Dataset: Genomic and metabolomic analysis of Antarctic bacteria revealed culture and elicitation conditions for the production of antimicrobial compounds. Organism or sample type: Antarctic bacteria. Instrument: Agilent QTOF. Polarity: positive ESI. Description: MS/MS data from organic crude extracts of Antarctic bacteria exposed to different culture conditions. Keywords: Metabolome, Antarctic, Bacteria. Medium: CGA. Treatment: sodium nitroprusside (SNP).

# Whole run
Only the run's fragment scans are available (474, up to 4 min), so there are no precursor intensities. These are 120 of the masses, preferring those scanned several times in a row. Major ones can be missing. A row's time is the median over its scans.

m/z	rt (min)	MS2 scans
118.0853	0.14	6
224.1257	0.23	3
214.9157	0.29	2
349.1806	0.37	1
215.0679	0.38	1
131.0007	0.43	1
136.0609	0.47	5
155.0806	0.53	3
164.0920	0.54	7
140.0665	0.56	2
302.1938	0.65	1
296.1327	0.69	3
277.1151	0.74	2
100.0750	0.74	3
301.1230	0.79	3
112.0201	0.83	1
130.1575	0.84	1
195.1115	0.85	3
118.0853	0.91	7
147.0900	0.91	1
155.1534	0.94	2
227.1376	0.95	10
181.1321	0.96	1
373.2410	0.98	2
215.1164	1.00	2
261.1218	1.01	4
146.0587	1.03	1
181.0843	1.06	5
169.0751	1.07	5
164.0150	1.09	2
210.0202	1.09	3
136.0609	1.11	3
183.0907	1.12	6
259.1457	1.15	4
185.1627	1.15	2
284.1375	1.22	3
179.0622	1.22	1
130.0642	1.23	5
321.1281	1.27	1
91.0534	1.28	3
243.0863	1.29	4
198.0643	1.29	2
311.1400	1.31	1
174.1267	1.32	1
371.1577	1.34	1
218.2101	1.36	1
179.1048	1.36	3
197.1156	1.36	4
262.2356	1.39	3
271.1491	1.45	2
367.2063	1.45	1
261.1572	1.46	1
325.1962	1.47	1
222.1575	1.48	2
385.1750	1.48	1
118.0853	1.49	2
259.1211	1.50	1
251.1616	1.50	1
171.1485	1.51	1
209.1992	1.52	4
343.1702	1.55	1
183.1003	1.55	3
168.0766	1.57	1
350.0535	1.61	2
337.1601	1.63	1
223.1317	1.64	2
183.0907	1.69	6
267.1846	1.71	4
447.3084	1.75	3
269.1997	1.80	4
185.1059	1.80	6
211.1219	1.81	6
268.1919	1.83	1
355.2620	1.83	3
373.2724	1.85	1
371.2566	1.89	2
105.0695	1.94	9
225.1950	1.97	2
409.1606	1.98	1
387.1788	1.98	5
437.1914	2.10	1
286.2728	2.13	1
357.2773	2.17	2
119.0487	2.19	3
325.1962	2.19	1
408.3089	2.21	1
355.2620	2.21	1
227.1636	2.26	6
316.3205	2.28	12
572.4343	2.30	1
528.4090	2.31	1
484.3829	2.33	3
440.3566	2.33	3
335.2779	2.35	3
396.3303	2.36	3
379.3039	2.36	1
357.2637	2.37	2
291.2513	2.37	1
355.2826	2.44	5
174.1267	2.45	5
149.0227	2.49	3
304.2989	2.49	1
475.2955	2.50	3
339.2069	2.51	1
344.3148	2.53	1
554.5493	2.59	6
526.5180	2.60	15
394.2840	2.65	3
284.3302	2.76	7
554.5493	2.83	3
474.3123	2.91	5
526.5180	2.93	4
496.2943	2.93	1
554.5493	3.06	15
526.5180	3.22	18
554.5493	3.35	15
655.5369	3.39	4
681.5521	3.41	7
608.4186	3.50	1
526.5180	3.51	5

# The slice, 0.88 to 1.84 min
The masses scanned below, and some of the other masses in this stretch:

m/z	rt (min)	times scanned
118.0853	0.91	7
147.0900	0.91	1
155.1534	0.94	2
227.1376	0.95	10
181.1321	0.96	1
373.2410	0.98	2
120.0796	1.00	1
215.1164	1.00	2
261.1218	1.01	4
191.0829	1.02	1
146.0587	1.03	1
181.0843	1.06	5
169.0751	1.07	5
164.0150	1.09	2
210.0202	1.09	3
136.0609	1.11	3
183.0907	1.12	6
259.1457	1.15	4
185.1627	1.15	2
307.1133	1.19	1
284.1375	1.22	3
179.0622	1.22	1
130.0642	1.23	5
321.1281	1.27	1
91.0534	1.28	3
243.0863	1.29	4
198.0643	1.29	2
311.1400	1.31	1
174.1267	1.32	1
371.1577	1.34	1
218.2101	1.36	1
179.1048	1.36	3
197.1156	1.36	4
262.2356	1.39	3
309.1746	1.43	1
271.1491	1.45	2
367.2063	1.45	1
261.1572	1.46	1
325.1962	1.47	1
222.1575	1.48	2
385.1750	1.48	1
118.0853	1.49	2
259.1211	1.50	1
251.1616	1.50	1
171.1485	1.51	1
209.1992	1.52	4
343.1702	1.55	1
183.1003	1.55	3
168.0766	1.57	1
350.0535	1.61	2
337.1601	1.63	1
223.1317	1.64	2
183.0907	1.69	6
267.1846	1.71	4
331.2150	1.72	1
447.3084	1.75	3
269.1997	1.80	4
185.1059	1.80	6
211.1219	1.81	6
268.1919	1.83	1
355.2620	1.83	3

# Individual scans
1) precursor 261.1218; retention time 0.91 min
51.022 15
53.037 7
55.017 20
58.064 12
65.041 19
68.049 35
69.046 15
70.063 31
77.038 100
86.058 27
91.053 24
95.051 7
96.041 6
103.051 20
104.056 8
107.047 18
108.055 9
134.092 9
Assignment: [M+H]+ of C14H16N2O3; a weak lead is cyclo(tyrosyl-prolyl), O=C1NC(Cc2ccc(O)cc2)C(=O)N2CCCC12 or something close to it. Confidence 0.63.

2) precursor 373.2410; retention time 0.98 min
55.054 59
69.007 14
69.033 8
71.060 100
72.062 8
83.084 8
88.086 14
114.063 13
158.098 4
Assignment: Fragments with one fitting formula: 88.086 C3H10N3+, 83.084 C6H11+, 71.060 C3H7N2+, 69.007 C2HN2O+, 55.054 C4H7+.

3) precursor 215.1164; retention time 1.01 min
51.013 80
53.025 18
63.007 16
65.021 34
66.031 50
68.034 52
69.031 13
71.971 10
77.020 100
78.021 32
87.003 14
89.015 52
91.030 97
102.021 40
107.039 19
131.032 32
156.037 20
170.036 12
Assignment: Ion formula probably C13H15N2O+. This scan alone may not settle the call. Much of the strong signal is not assigned to this ion.

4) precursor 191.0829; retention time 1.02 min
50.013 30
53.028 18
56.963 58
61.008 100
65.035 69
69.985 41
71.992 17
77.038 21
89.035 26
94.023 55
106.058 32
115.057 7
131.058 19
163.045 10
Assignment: The ion is C10H11N2O2+. This scan alone may not settle the call. Much of the strong signal is not assigned to this ion.

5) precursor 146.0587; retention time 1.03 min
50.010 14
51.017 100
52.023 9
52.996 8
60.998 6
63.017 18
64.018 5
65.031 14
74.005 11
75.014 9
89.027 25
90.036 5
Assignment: The ion is C9H8NO+. Much of the strong signal is not assigned to this ion.

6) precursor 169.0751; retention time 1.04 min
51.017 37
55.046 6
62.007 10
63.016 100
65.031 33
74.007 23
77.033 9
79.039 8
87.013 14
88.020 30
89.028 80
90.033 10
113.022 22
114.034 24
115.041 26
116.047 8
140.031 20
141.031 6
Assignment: The ion is C11H9N2+. This scan alone may not settle the call. Much of the strong signal is not assigned to this ion.

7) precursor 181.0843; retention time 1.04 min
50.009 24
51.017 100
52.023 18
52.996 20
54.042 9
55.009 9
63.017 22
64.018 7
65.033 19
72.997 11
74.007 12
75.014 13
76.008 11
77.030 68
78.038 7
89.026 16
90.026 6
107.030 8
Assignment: Ion formula probably C10H13O3+. Much of the strong signal is not assigned to this ion.

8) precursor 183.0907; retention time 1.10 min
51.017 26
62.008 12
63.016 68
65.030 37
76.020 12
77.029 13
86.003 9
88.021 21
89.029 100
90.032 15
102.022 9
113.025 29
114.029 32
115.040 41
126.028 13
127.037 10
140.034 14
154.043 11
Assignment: Ion formula probably C12H11N2+. This scan alone may not settle the call. Much of the strong signal is not assigned to this ion.

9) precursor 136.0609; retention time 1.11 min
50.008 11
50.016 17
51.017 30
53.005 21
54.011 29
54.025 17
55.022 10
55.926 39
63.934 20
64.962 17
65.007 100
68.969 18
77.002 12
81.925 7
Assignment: Ion formula probably C5H6N5+. This scan alone may not settle the call. Much of the strong signal is not assigned to this ion.

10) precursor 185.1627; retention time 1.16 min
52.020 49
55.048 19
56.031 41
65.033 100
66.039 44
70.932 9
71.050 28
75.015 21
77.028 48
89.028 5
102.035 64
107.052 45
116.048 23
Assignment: Ion formula probably C10H21N2O+. This scan alone may not settle the call. Much of the strong signal is not assigned to this ion.

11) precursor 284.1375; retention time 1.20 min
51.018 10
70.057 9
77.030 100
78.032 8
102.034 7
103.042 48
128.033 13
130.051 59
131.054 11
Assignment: The ion is C16H18N3O2+. This scan alone may not settle the call. Much of the strong signal is not assigned to this ion.

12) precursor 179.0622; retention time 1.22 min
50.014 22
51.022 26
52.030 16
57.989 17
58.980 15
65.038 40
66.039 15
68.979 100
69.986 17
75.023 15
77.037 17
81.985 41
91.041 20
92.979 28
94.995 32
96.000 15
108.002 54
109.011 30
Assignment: Fragment formulas: 94.995 C5H3S+, 68.979 C3HS+, 65.038 C5H5+. Tentatively N,N-dimethyl-1,3-benzothiazol-2-amine, CN(C)c1nc2ccccc2s1 (C9H10N2S, [M+H]+). Confidence 0.60.
Possible structures for C9H10N2S [M+H]+ (probability): N,N-dimethyl-1,3-benzothiazol-2-amine, CN(C)c1nc2ccccc2s1: 0.60; other: 0.40

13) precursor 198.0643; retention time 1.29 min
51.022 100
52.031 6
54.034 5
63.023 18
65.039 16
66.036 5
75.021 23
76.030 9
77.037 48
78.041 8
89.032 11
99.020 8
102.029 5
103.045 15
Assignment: Fragments with one fitting formula: 65.039 C5H5+. Ranked ion formulas (unconfirmed): C11H8N3O+, score 0.29.

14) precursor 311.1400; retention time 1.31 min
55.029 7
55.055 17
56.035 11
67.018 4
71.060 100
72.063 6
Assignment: C18H19N2O3+; most likely C18H18N2O3 as [M+H]+. No structure assigned. This scan alone may not settle the call. Confidence 0.78.
Possible structures for C18H18N2O3 [M+H]+ (probability): cyclo(L-Tyr-Phe), O=C1NC(Cc2ccc(O)cc2)C(=O)NC1Cc1ccccc1: 0.24; other: 0.76

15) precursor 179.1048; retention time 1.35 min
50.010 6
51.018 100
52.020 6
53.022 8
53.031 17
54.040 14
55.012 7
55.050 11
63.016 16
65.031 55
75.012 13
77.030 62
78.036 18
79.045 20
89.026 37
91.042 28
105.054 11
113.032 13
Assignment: The ion is C11H15O2+. This scan alone may not settle the call. Much of the strong signal is not assigned to this ion.

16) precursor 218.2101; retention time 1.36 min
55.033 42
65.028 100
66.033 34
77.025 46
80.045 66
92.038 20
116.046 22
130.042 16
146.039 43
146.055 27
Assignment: Ion formula probably C12H28NO2+. This scan alone may not settle the call. Much of the strong signal is not assigned to this ion.

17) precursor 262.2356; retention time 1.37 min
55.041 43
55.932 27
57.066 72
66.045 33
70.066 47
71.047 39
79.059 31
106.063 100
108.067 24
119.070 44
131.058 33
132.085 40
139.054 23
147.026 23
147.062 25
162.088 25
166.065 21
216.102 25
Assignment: The ion is C14H32NO3+. This scan alone may not settle the call. Much of the strong signal is not assigned to this ion.

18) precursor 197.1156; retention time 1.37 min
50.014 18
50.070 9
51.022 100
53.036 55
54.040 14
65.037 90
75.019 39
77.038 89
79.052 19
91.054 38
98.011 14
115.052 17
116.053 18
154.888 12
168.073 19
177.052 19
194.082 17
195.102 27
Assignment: Ion formula probably C11H17O3+. This scan alone may not settle the call. Confidence 0.79.

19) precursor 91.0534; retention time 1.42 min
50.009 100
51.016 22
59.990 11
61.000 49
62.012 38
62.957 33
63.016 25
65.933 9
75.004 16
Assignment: The ion is C7H7+. This scan alone may not settle the call. Much of the strong signal is not assigned to this ion.

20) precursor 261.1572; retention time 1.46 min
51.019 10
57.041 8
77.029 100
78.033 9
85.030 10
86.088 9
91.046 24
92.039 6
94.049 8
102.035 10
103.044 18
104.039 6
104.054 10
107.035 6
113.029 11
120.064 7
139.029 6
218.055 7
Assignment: Ion formula probably C15H21N2O2+. This scan alone may not settle the call. Much of the strong signal is not assigned to this ion.

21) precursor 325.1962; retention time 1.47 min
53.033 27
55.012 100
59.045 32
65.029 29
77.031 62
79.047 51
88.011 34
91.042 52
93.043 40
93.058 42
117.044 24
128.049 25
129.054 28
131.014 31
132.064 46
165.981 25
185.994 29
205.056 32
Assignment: Fragments with one fitting formula: 132.064 C5H10NO3+.

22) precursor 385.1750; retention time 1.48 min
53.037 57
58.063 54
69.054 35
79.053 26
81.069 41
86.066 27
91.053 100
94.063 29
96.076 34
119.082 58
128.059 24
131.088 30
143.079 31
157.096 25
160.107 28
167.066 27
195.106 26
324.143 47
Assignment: Unassigned.

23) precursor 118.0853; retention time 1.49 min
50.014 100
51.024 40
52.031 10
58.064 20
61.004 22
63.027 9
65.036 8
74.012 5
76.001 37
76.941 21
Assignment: Neutral losses: C2H4O2 to 58.064. Fragments: 58.064 C3H8N+, 51.024 C4H3+. Ion formula probably C5H12NO2+. Confidence 0.57.

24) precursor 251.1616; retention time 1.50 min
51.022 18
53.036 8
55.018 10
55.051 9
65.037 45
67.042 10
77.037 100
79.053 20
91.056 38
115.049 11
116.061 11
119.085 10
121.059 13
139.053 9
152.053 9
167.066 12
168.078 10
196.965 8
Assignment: Fragments: 77.037 C6H5+, 65.037 C5H5+. Ion formula probably C15H23O3+. Confidence 0.58.

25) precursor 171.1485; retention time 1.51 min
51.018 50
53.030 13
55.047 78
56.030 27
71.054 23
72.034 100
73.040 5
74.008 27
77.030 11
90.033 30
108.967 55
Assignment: The ion is C9H19N2O+. This scan alone may not settle the call. Much of the strong signal is not assigned to this ion.

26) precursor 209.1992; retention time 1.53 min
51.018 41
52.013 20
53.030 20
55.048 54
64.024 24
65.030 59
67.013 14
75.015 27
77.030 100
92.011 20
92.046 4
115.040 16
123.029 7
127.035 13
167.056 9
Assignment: The ion is C13H25N2+. This scan alone may not settle the call. Much of the strong signal is not assigned to this ion.

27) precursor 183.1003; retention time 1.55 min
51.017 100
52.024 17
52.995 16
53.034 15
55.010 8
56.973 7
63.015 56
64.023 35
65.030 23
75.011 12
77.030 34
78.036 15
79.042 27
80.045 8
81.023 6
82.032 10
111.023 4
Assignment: The ion is C10H15O3+. This scan alone may not settle the call. Much of the strong signal is not assigned to this ion.

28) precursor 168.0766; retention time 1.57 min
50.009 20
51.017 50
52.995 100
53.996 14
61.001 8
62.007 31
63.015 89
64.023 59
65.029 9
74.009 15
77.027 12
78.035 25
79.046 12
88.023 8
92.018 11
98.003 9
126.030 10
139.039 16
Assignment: Neutral losses: C3H6 to 126.030. Ion formula probably C7H10N3O2+. This scan alone may not settle the call. Much of the strong signal is not assigned to this ion.

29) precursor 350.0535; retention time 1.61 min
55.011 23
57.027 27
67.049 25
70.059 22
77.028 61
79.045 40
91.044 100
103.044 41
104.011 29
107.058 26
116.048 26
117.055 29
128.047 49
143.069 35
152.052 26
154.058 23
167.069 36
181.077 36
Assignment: Ranked ion formulas (unconfirmed): C12H16NO9S+, score 0.09.

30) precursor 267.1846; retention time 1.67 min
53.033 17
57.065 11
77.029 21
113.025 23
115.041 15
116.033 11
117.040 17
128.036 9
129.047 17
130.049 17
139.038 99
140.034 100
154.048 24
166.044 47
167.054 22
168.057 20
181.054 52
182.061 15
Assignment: Ion formula probably C18H23N2+. This scan alone may not settle the call. Much of the strong signal is not assigned to this ion.

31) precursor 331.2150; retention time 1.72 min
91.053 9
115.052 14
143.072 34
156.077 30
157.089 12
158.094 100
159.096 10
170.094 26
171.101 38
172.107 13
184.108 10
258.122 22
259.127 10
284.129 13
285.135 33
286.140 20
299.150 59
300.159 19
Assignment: Ion formula probably C23H27N2+. This scan alone may not settle the call. Much of the strong signal is not assigned to this ion.

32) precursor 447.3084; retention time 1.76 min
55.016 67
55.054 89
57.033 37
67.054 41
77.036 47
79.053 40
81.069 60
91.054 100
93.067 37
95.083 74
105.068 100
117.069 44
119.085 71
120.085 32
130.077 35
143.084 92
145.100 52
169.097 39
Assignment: Assigned product ions: 143.084 C11H11+, 119.085 C9H11+, 105.068 C8H9+, 91.054 C7H7+, 55.054 C4H7+, 55.016 C3H3O+. C27H43O5+; most likely C27H42O5 as [M+H]+. No structure assigned. Confidence 0.85. Likely class: Steroids and steroid derivatives.

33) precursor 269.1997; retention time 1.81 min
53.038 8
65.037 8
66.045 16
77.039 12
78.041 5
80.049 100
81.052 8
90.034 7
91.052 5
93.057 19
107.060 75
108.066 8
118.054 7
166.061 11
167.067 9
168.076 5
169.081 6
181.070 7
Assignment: Fragment formulas: 107.060 C6H7N2+, 80.049 C5H6N+. [M+H]+ of C18H24N2, probably 6PPD, CC(C)CC(C)Nc1ccc(Nc2ccccc2)cc1. Confidence 0.88.
Possible structures for C18H24N2 [M+H]+ (probability): 6PPD, CC(C)CC(C)Nc1ccc(Nc2ccccc2)cc1: 0.88; 4-N-hexan-2-yl-1-N-phenylbenzene-1,4-diamine, CCCCC(C)Nc1ccc(Nc2ccccc2)cc1: 0.04; other: 0.08

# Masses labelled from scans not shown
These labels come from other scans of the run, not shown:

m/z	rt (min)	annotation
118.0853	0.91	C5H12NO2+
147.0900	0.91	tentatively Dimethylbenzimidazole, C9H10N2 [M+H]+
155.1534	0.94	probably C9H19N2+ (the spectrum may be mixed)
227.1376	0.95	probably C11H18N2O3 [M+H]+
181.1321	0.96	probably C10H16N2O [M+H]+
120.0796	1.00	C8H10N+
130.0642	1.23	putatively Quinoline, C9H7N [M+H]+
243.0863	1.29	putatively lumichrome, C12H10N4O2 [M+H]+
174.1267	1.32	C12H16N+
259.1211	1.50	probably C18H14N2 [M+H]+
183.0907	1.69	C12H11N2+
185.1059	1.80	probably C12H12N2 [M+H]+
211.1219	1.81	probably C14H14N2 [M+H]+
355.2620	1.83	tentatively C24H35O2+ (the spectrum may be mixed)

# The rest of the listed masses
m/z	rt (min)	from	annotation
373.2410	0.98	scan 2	unassigned
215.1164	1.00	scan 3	tentatively C13H15N2O+ (the spectrum may be mixed)
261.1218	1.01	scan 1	tentatively cyclo(tyrosyl-prolyl) or an isomer, C14H16N2O3 [M+H]+
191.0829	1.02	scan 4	probably C10H11N2O2+ (the spectrum may be mixed)
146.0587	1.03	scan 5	probably C9H8NO+ (the spectrum may be mixed)
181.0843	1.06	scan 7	tentatively C10H13O3+ (the spectrum may be mixed)
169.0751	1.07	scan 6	probably C11H9N2+ (the spectrum may be mixed)
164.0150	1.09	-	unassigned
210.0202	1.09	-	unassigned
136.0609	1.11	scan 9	tentatively C5H6N5+ (the spectrum may be mixed)
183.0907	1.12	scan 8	tentatively C12H11N2+ (the spectrum may be mixed)
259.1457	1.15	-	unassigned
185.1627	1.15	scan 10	tentatively C10H21N2O+ (the spectrum may be mixed)
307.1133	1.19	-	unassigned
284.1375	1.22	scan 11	probably C16H18N3O2+ (the spectrum may be mixed)
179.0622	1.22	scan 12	tentatively N,N-dimethyl-1,3-benzothiazol-2-amine, C9H10N2S [M+H]+, usually a lab contaminant
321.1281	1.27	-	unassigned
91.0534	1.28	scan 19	probably C7H7+ (the spectrum may be mixed)
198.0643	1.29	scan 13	unassigned
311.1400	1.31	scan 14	probably C18H18N2O3 [M+H]+
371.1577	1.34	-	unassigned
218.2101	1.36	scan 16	tentatively C12H28NO2+ (the spectrum may be mixed)
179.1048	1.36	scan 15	probably C11H15O2+ (the spectrum may be mixed)
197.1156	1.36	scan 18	tentatively C11H17O3+
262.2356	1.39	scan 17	probably C14H32NO3+ (the spectrum may be mixed)
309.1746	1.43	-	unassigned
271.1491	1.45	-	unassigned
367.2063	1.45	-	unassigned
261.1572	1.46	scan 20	tentatively C15H21N2O2+ (the spectrum may be mixed)
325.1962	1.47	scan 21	unassigned
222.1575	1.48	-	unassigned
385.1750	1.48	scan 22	unassigned
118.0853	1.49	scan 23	tentatively C5H12NO2+
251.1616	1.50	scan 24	tentatively C15H23O3+
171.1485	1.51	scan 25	probably C9H19N2O+ (the spectrum may be mixed)
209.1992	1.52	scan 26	probably C13H25N2+ (the spectrum may be mixed)
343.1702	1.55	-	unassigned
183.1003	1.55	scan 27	probably C10H15O3+ (the spectrum may be mixed)
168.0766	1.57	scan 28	tentatively C7H10N3O2+ (the spectrum may be mixed)
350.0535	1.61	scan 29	unassigned
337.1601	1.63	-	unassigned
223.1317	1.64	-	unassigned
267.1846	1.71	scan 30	tentatively C18H23N2+ (the spectrum may be mixed)
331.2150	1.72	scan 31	tentatively C23H27N2+ (the spectrum may be mixed)
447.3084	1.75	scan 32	probably C27H42O5 [M+H]+
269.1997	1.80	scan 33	likely 6PPD, C18H24N2 [M+H]+, usually a lab contaminant
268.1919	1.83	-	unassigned